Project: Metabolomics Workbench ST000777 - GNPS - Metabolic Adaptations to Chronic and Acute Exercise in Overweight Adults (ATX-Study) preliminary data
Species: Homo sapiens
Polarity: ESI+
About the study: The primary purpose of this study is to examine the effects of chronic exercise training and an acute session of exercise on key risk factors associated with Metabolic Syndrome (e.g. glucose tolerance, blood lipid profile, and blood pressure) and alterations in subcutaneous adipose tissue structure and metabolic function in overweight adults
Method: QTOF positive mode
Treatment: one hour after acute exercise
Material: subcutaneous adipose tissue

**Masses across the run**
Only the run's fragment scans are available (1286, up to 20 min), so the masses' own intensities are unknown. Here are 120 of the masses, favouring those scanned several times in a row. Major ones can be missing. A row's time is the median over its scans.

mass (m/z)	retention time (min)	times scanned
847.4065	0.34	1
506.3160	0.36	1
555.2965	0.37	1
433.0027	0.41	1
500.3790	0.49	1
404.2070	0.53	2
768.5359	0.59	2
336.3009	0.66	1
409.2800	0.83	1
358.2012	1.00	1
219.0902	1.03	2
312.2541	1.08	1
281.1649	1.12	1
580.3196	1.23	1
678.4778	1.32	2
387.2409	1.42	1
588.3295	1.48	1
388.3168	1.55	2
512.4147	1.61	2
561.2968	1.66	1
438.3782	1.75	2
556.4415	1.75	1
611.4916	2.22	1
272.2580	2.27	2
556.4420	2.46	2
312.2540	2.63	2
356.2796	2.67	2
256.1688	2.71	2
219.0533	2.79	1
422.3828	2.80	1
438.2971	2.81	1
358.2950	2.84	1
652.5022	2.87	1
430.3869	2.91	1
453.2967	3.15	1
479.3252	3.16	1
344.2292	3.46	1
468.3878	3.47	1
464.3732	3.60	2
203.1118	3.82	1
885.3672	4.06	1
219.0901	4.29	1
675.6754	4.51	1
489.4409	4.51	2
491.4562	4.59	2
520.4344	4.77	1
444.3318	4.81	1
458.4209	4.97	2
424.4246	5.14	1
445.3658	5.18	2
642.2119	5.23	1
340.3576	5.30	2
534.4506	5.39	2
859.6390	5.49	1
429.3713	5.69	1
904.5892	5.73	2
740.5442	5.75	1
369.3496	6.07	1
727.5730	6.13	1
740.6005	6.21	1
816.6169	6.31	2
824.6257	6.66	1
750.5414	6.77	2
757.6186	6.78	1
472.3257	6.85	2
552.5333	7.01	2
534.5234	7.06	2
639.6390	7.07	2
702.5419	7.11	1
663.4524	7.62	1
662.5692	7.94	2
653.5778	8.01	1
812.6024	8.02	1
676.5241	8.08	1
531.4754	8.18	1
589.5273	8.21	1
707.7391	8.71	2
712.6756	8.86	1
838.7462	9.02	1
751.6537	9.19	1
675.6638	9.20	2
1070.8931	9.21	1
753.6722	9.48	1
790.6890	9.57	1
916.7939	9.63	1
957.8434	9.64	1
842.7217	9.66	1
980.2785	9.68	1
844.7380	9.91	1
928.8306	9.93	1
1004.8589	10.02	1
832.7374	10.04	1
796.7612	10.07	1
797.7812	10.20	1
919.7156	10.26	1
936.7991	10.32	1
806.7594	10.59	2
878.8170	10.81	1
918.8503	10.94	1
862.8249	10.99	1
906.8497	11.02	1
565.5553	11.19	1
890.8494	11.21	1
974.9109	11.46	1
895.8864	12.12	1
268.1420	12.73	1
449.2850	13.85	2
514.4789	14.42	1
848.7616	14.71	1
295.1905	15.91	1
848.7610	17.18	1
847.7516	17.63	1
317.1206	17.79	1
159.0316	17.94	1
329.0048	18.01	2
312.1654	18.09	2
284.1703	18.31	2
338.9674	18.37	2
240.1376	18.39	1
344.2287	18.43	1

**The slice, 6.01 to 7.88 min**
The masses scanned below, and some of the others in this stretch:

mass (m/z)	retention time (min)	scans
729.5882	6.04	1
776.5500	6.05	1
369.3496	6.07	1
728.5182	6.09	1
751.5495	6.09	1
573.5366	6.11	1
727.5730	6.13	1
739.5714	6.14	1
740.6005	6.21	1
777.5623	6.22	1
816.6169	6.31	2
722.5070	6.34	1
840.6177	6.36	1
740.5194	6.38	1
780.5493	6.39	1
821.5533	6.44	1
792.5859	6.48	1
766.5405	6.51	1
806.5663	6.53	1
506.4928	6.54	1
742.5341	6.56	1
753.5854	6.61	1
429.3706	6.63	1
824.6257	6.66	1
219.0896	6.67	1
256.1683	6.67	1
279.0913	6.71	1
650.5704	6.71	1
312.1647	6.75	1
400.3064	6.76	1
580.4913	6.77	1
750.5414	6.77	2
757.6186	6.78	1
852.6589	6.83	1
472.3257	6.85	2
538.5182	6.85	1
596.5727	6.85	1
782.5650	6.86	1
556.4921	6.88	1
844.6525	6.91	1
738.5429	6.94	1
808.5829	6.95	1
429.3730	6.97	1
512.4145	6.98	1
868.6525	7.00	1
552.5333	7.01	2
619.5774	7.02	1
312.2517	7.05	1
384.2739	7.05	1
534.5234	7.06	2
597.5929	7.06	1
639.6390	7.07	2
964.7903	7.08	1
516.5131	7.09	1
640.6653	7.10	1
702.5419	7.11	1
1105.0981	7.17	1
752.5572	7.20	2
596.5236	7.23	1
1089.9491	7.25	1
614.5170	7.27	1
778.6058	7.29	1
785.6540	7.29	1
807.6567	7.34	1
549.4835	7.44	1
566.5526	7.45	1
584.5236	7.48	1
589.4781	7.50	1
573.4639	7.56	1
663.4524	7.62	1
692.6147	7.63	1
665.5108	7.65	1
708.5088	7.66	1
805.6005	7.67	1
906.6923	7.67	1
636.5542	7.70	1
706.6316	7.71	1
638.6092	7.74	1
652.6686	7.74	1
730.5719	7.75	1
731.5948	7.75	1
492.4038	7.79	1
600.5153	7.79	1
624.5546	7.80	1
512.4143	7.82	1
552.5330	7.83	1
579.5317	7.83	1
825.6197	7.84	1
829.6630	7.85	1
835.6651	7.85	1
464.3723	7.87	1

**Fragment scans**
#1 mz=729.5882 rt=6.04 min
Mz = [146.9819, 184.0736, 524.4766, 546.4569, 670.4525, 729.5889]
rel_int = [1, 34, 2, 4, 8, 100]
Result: [M+H]+ of SM 36:2;O2, C41H81N2O6P.
Peak formulas, by exact mass: 184.0736 C5H15NO4P+; 729.5889 C41H82N2O6P+ precursor

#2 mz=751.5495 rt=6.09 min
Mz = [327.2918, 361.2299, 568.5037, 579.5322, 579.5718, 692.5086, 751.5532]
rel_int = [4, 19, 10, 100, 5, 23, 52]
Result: C40H80O10P+; most likely C40H79O10P as [M+H]+. No structure assigned. Likely class: Glycerophospholipids.
Peak formulas, by exact mass: 327.2918 C20H39O3+; 579.5322 C37H71O4+; 579.5718 C38H75O3+; 751.5532 C40H80O10P+ precursor

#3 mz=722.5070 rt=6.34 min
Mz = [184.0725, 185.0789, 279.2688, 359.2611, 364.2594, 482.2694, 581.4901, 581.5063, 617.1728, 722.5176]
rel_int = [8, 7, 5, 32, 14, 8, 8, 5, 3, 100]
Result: Ion formula C41H73NO7P+; adduct and structure open. Likely class: Glycerophospholipids.
Peak formulas, by exact mass: 184.0725 C5H15NO4P+; 279.2688 C19H35O+; 364.2594 C18H39NO4P+; 482.2694 C25H41NO6P+; 581.5063 C36H70O3P+; 722.5176 C41H73NO7P+ precursor

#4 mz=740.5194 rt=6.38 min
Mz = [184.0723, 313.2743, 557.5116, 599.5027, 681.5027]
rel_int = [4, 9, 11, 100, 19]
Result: phosphatidylethanolamine; PE 36:4; C41H74NO8P; [M+H]+.
Peak formulas, by exact mass: 313.2743 C19H37O3+; 557.5116 C34H69O5+; 599.5027 C39H67O4+

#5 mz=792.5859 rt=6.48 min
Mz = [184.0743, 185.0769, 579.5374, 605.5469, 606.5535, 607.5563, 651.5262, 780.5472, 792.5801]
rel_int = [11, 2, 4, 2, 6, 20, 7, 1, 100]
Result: Level 3: PC O-38:6 | C46H82NO7P | [M+H]+. Sum composition; the individual chains are not resolved.
Peak formulas, by exact mass: 184.0743 C5H15NO4P+; 579.5374 C37H71O4+

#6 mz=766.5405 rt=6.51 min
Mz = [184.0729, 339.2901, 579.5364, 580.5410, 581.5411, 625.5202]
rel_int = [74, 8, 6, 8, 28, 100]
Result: Ion formula C43H77NO8P+; adduct and structure open. Likely class: Glycerophospholipids.
Peak formulas, by exact mass: 184.0729 C5H15NO4P+; 339.2901 C21H39O3+; 579.5364 C37H71O4+; 625.5202 C41H69O4+

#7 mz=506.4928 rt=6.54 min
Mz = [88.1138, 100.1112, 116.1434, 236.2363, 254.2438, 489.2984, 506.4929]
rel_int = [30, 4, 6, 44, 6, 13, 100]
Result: Tentative composition C33H64NO2+. This ion alone may not settle the call.
Peak formulas, by exact mass: 100.1112 C6H14N+; 116.1434 C7H18N+; 236.2363 C16H30N+; 506.4929 C33H64NO2+ precursor

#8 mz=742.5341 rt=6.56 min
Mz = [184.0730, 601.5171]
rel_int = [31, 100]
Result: Ion formula C41H77NO8P+; adduct and structure open. Likely class: Glycerophospholipids.
Peak formulas, by exact mass: 184.0730 C5H15NO4P+; 601.5171 C39H69O4+

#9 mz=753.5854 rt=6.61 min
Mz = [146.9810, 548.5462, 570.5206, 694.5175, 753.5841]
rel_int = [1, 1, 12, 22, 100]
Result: [M+Na]+ of SM 36:1;O2, C41H83N2O6P.
Peak formulas, by exact mass: 694.5175 C38H74NNaO6P+ loss of C3H9N; 753.5841 C41H83N2NaO6P+ precursor

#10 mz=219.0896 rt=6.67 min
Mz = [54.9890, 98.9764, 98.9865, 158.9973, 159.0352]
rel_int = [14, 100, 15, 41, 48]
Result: Reads as metal adduct ion.

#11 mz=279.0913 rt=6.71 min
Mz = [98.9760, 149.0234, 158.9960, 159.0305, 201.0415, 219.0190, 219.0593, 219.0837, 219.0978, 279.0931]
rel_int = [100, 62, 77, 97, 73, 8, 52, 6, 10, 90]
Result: Ion formula C18H16OP+; adduct and structure open. Some main peaks are unassigned, so the spectrum may be mixed.

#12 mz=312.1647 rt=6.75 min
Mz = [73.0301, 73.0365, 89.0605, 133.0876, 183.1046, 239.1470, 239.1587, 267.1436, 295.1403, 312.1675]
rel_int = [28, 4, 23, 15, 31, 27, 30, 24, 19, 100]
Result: Mass differences fit NH3 to 295.1403, CH3NO to 267.1436. Low-mass fragments fit 89.0605 C4H9O2+. Often a marker: 89.0605 (polyethylene glycol unit); isomers are possible.

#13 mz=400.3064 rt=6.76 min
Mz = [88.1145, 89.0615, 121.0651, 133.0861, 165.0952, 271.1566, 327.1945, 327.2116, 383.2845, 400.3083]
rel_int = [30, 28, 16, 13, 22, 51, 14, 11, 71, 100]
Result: Tentative composition C22H42NO5+. This scan alone may not settle the call.

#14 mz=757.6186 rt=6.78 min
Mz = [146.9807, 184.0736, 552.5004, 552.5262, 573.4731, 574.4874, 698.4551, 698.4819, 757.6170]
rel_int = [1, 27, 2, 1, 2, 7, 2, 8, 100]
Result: [M+H]+ of SM 38:2;O2, C43H85N2O6P.
Peak formulas, by exact mass: 184.0736 C5H15NO4P+; 573.4731 C32H66N2O4P+; 757.6170 C43H86N2O6P+ precursor

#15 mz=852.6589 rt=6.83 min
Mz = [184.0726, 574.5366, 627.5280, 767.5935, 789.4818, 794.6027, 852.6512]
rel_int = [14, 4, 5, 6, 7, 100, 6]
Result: Tentative composition C48H91N3O7P+. This ion alone may not settle the call.
Peak formulas, by exact mass: 767.5935 C45H84O7P+ loss of C3H7N3; 794.6027 C46H85NO7P+ loss of C2H6N2; 852.6512 C48H91N3O7P+ precursor

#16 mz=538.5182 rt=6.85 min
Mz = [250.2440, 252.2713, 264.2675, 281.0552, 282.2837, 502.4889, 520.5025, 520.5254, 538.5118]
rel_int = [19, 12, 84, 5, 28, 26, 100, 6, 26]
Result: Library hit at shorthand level: Cer 18:1;O2/16:0 | C34H67NO3 | [M+H]+.
Peak formulas, by exact mass: 264.2675 C18H34N+

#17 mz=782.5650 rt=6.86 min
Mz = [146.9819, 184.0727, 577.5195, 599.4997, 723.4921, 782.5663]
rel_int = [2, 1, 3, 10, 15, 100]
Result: [M+Na]+ of PC 34:1, C42H82NO8P.
Peak formulas, by exact mass: 146.9819 C2H5NaO4P+; 723.4921 C39H73NaO8P+ loss of C3H9N; 782.5663 C42H82NNaO8P+ precursor

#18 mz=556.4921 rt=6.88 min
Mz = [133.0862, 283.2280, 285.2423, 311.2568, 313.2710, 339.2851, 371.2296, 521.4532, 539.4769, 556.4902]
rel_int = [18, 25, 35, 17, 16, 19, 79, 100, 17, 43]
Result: [M+NH4]+ of DG 30:1, C33H62O5 (rule-based lipid annotation). Only the total of carbons and double bonds is known.
Peak formulas, by exact mass: 283.2280 C17H31O3+; 285.2423 C17H33O3+; 311.2568 C19H35O3+; 556.4902 C33H66NO5+ precursor

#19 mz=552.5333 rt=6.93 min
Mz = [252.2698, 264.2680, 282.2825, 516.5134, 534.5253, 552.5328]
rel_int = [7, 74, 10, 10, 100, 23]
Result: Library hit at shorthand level: Cer 18:1;O2/17:0 | C35H69NO3 | [M+H]+. Double-bond positions are not determined. (ceramide).
Peak formulas, by exact mass: 252.2698 C17H34N+; 264.2680 C18H34N+; 516.5134 C35H66NO+ loss of 2 H2O; 534.5253 C35H68NO2+ loss of H2O; 552.5328 C35H70NO3+ precursor

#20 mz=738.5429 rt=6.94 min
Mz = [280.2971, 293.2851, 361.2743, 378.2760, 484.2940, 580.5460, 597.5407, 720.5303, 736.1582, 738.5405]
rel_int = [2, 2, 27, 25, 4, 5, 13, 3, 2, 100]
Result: Ion formula C42H77NO7P+; adduct and structure open. Likely class: Glycerophospholipids.
Peak formulas, by exact mass: 293.2851 C20H37O+; 361.2743 C23H37O3+; 378.2760 C19H41NO4P+; 484.2940 C26H45O6P+•; 580.5460 C40H70NO+; 720.5303 C42H75NO6P+ loss of H2O; 738.5405 C42H77NO7P+ precursor

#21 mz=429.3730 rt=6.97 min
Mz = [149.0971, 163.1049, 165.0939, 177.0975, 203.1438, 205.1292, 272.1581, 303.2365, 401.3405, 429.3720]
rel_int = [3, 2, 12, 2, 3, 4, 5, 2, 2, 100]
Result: Ion formula C29H49O2+; adduct and structure open.

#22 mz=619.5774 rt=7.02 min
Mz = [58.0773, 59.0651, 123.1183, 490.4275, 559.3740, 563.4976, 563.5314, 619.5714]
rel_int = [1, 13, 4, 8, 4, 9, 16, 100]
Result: Tentative composition C37H76N2NaO3+. This ion alone may not settle the call.

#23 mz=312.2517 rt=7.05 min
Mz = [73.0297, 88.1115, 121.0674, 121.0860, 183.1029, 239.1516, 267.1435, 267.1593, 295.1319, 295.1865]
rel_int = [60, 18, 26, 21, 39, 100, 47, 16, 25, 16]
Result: Ion formula C18H34NO3+; adduct and structure open.

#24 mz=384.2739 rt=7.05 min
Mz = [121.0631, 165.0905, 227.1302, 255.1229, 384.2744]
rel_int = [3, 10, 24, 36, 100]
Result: Tentative composition C21H38NO5+. This scan alone may not settle the call.
Peak formulas, by exact mass: 165.0905 C10H13O2+; 255.1229 C13H19O5+; 384.2744 C21H38NO5+ precursor

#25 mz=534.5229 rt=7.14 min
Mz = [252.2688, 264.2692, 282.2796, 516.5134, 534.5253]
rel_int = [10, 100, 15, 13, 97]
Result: This mass peaks at the same time as that of scan 19, and together they fit one molecule, C35H69NO3, as [M+H]+ there and [M+H-H2O]+ here. The ion is then C35H68NO2+.
Peak formulas, by exact mass: 252.2688 C17H34N+; 264.2692 C18H34N+; 282.2796 C18H36NO+; 516.5134 C35H66NO+ loss of H2O; 534.5253 C35H68NO2+ precursor

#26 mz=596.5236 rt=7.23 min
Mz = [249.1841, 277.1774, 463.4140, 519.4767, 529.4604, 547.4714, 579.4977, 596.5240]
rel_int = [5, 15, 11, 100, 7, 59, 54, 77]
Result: Tentative composition C36H70NO5+.
Peak formulas, by exact mass: 249.1841 C16H25O2+; 463.4140 C30H55O3+; 519.4767 C34H63O3+ loss of C2H7NO2; 529.4604 C35H61O3+; 547.4714 C35H63O4+; 579.4977 C36H67O5+ loss of NH3; 596.5240 C36H70NO5+ precursor

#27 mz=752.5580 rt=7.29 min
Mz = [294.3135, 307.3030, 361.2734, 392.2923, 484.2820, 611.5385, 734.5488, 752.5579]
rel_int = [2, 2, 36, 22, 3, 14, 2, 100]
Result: [M+H]+ of PE O-38:5, C43H78NO7P.
Peak formulas, by exact mass: 361.2734 C23H37O3+; 392.2923 C20H43NO4P+; 484.2820 C25H43NO6P+; 611.5385 C41H71O3+; 734.5488 C43H77NO6P+ loss of H2O; 752.5579 C43H79NO7P+ precursor

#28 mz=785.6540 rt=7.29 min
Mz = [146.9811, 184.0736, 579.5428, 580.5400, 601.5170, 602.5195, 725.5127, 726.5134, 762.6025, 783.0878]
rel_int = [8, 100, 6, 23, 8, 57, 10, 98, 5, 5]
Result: [M+H]+ of SM 40:2;O2, C45H89N2O6P.
Peak formulas, by exact mass: 184.0736 C5H15NO4P+; 579.5428 C36H71N2O3+

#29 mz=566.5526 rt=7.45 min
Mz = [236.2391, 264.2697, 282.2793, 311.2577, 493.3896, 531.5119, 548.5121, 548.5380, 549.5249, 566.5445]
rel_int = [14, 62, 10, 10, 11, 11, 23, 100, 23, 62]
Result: [M+H]+ of Cer 18:1;O2/18:0, C36H71NO3 (rule-based lipid annotation).
Peak formulas, by exact mass: 236.2391 C16H30N+; 264.2697 C18H34N+; 282.2793 C18H36NO+; 311.2577 C19H35O3+; 531.5119 C36H67O2+ loss of H2O + NH3; 548.5380 C36H70NO2+ loss of H2O; 549.5249 C36H69O3+ loss of NH3

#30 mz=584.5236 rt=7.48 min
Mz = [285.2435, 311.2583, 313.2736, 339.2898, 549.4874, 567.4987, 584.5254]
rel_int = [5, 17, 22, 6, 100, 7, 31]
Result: Level 3: DG 16:0_16:1 | C35H66O5 | [M+NH4]+.
Peak formulas, by exact mass: 285.2435 C17H33O3+; 311.2583 C19H35O3+; 313.2736 C19H37O3+; 339.2898 C21H39O3+; 549.4874 C35H65O4+ loss of H2O + NH3; 567.4987 C35H67O5+ loss of NH3; 584.5254 C35H70NO5+ precursor

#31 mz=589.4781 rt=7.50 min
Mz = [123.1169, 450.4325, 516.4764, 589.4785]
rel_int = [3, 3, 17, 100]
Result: Elutes with scan 30, and the two masses fit one molecule, C35H66O5, as [M+NH4]+ there and [M+Na]+ here. The ion is then C35H66NaO5+.
Peak formulas, by exact mass: 123.1169 C9H15+; 589.4785 C35H66NaO5+ precursor

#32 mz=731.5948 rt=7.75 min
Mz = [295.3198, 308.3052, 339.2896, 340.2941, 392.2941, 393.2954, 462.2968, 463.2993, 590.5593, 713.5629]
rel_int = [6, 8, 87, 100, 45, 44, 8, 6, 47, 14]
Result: Tentative composition C42H84O7P+. This ion alone may not settle the call.
Peak formulas, by exact mass: 339.2896 C21H39O3+; 392.2941 C24H40O4+•

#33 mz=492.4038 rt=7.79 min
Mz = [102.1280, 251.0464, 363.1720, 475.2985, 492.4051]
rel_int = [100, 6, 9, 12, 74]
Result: Low-mass fragments fit 102.1280 C6H16N+. Candidate ion formulas, none certain: C30H54NO4+ 0.49.

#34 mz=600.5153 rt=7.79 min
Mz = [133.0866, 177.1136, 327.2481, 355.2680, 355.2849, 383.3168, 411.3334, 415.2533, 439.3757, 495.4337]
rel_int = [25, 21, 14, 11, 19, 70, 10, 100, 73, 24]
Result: Tentative composition C35H70NO6+. This scan alone may not settle the call.
Peak formulas, by exact mass: 355.2849 C21H39O4+; 383.3168 C23H43O4+; 439.3757 C27H51O4+

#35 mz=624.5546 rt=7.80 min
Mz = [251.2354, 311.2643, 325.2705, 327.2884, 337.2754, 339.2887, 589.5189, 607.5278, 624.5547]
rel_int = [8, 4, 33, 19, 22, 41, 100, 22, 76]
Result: Fragments are those of a diacylglycerol. Mass fits DG 35:2, C38H70O5, as [M+NH4]+.
Peak formulas, by exact mass: 327.2884 C20H39O3+; 337.2754 C21H37O3+; 339.2887 C21H39O3+; 589.5189 C38H69O4+ loss of H2O + NH3; 607.5278 C38H71O5+ loss of NH3; 624.5547 C38H74NO5+ precursor

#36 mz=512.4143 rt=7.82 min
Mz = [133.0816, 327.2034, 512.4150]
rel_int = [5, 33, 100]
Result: C26H58NO8+; most likely C26H54O8 as [M+NH4]+. No structure assigned. Likely class: Organooxygen compounds.
Peak formulas, by exact mass: 327.2034 C14H31O8+; 512.4150 C26H58NO8+ precursor
Structure candidates for C26H54O8 [M+NH4]+, most likely first: Dodecylheptaglycol, CCCCCCCCCCCCOCCOCCOCCOCCOCCOCCOCCO, p=0.15; CCCCCCCCCCC(C)OCCOCCOCCOCCOCCOCCOCCO (in silico), p=0.04; not listed, p=0.81

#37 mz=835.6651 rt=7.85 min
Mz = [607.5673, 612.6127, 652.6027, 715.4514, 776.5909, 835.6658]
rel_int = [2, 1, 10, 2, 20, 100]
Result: [M+Na]+ of SM 42:2;O2, C47H93N2O6P.
Peak formulas, by exact mass: 612.6127 C42H78NO+; 776.5909 C44H84NNaO6P+ loss of C3H9N; 835.6658 C47H93N2NaO6P+ precursor

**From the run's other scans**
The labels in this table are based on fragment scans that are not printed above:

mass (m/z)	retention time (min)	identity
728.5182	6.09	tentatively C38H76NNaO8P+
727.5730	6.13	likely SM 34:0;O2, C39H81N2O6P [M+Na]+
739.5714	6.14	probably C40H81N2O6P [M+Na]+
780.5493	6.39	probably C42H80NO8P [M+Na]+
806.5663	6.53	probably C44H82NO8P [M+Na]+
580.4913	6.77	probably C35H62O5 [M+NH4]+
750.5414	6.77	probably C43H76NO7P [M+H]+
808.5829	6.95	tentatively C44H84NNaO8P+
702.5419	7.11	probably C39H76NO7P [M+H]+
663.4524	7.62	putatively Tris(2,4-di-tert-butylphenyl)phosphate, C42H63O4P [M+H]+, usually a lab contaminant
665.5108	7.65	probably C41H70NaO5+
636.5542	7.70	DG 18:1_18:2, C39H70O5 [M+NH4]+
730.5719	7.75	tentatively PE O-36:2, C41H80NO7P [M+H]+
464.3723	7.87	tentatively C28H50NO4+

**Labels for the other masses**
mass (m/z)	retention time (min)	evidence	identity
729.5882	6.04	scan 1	SM 36:2;O2, C41H81N2O6P [M+H]+
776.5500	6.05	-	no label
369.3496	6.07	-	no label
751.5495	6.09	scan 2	probably C40H79O10P [M+H]+
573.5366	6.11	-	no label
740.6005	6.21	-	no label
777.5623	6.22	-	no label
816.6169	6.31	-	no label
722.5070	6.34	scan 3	C41H73NO7P+
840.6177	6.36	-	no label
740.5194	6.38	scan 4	PE 36:4, C41H74NO8P [M+H]+
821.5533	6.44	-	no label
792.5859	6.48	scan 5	PC O-38:6, C46H82NO7P [M+H]+
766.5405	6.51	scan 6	C43H77NO8P+
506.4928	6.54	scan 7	tentatively C33H64NO2+
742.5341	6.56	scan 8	C41H77NO8P+
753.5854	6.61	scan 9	SM 36:1;O2, C41H83N2O6P [M+Na]+
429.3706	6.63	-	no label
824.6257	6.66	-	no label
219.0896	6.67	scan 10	probably a metal adduct ion
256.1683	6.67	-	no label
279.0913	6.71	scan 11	probably C18H16OP+ (the spectrum may be mixed)
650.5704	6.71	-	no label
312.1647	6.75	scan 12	no label
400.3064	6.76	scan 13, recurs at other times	tentatively C22H42NO5+ (perhaps background, or a peak's tail)
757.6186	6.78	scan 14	SM 38:2;O2, C43H85N2O6P [M+H]+
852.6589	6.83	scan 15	tentatively C48H91N3O7P+
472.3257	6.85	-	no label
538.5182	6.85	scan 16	putatively Cer 18:1;O2/16:0, C34H67NO3 [M+H]+
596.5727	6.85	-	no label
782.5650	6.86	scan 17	PC 34:1, C42H82NO8P [M+Na]+
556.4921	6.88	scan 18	DG 30:1, C33H62O5 [M+NH4]+
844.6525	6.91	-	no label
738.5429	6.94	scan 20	C42H77NO7P+
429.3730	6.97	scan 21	probably C29H49O2+
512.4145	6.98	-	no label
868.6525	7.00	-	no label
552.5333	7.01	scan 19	putatively Cer 18:1;O2/17:0, C35H69NO3 [M+H]+
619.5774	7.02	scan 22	tentatively C37H76N2NaO3+
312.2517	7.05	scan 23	probably C18H34NO3+
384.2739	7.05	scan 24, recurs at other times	tentatively C21H38NO5+ (perhaps background, or a peak's tail)
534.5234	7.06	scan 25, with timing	probably [M+H-H2O]+ of the molecule that gives 552.5333 (putatively Cer 18:1;O2/17:0)
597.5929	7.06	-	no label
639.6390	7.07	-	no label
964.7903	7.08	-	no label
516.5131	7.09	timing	probably [M+H-2H2O]+ of the molecule that gives 552.5333 (putatively Cer 18:1;O2/17:0)
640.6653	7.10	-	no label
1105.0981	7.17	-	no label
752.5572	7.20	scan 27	PE O-38:5, C43H78NO7P [M+H]+
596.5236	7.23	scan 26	tentatively C36H70NO5+
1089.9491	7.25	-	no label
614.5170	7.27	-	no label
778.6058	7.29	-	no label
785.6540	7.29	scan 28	SM 40:2;O2, C45H89N2O6P [M+H]+
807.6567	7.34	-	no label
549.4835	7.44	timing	probably [M+H-H2O]+ of the molecule that gives 584.5236 (DG 16:0_16:1)
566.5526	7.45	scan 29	Cer 18:1;O2/18:0, C36H71NO3 [M+H]+
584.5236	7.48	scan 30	DG 16:0_16:1, C35H66O5 [M+NH4]+
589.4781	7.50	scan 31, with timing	probably [M+Na]+ of the molecule that gives 584.5236 (DG 16:0_16:1)
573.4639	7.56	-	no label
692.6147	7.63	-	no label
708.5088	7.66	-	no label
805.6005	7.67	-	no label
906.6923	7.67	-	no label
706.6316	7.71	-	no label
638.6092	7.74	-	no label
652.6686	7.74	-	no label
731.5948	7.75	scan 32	tentatively C42H84O7P+
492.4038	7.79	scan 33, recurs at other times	no label (perhaps background, or a peak's tail)
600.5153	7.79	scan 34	tentatively C35H70NO6+
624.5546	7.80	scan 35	DG 35:2, C38H70O5 [M+NH4]+
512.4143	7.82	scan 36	probably C26H54O8 [M+NH4]+
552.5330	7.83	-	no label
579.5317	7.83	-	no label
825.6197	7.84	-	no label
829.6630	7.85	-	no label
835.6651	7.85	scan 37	SM 42:2;O2, C47H93N2O6P [M+Na]+

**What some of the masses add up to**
- At 7.01 min, 3 masses probably come from one molecule, putatively Cer 18:1;O2/17:0 (C35H69NO3): 552.5333 [M+H]+, 534.5234 [M+H-H2O]+ and 516.5131 [M+H-2H2O]+.
- At 7.48 min, 3 masses probably come from one molecule, DG 16:0_16:1 (C35H66O5): 584.5236 [M+NH4]+, 589.4781 [M+Na]+ and 549.4835 [M+H-H2O]+.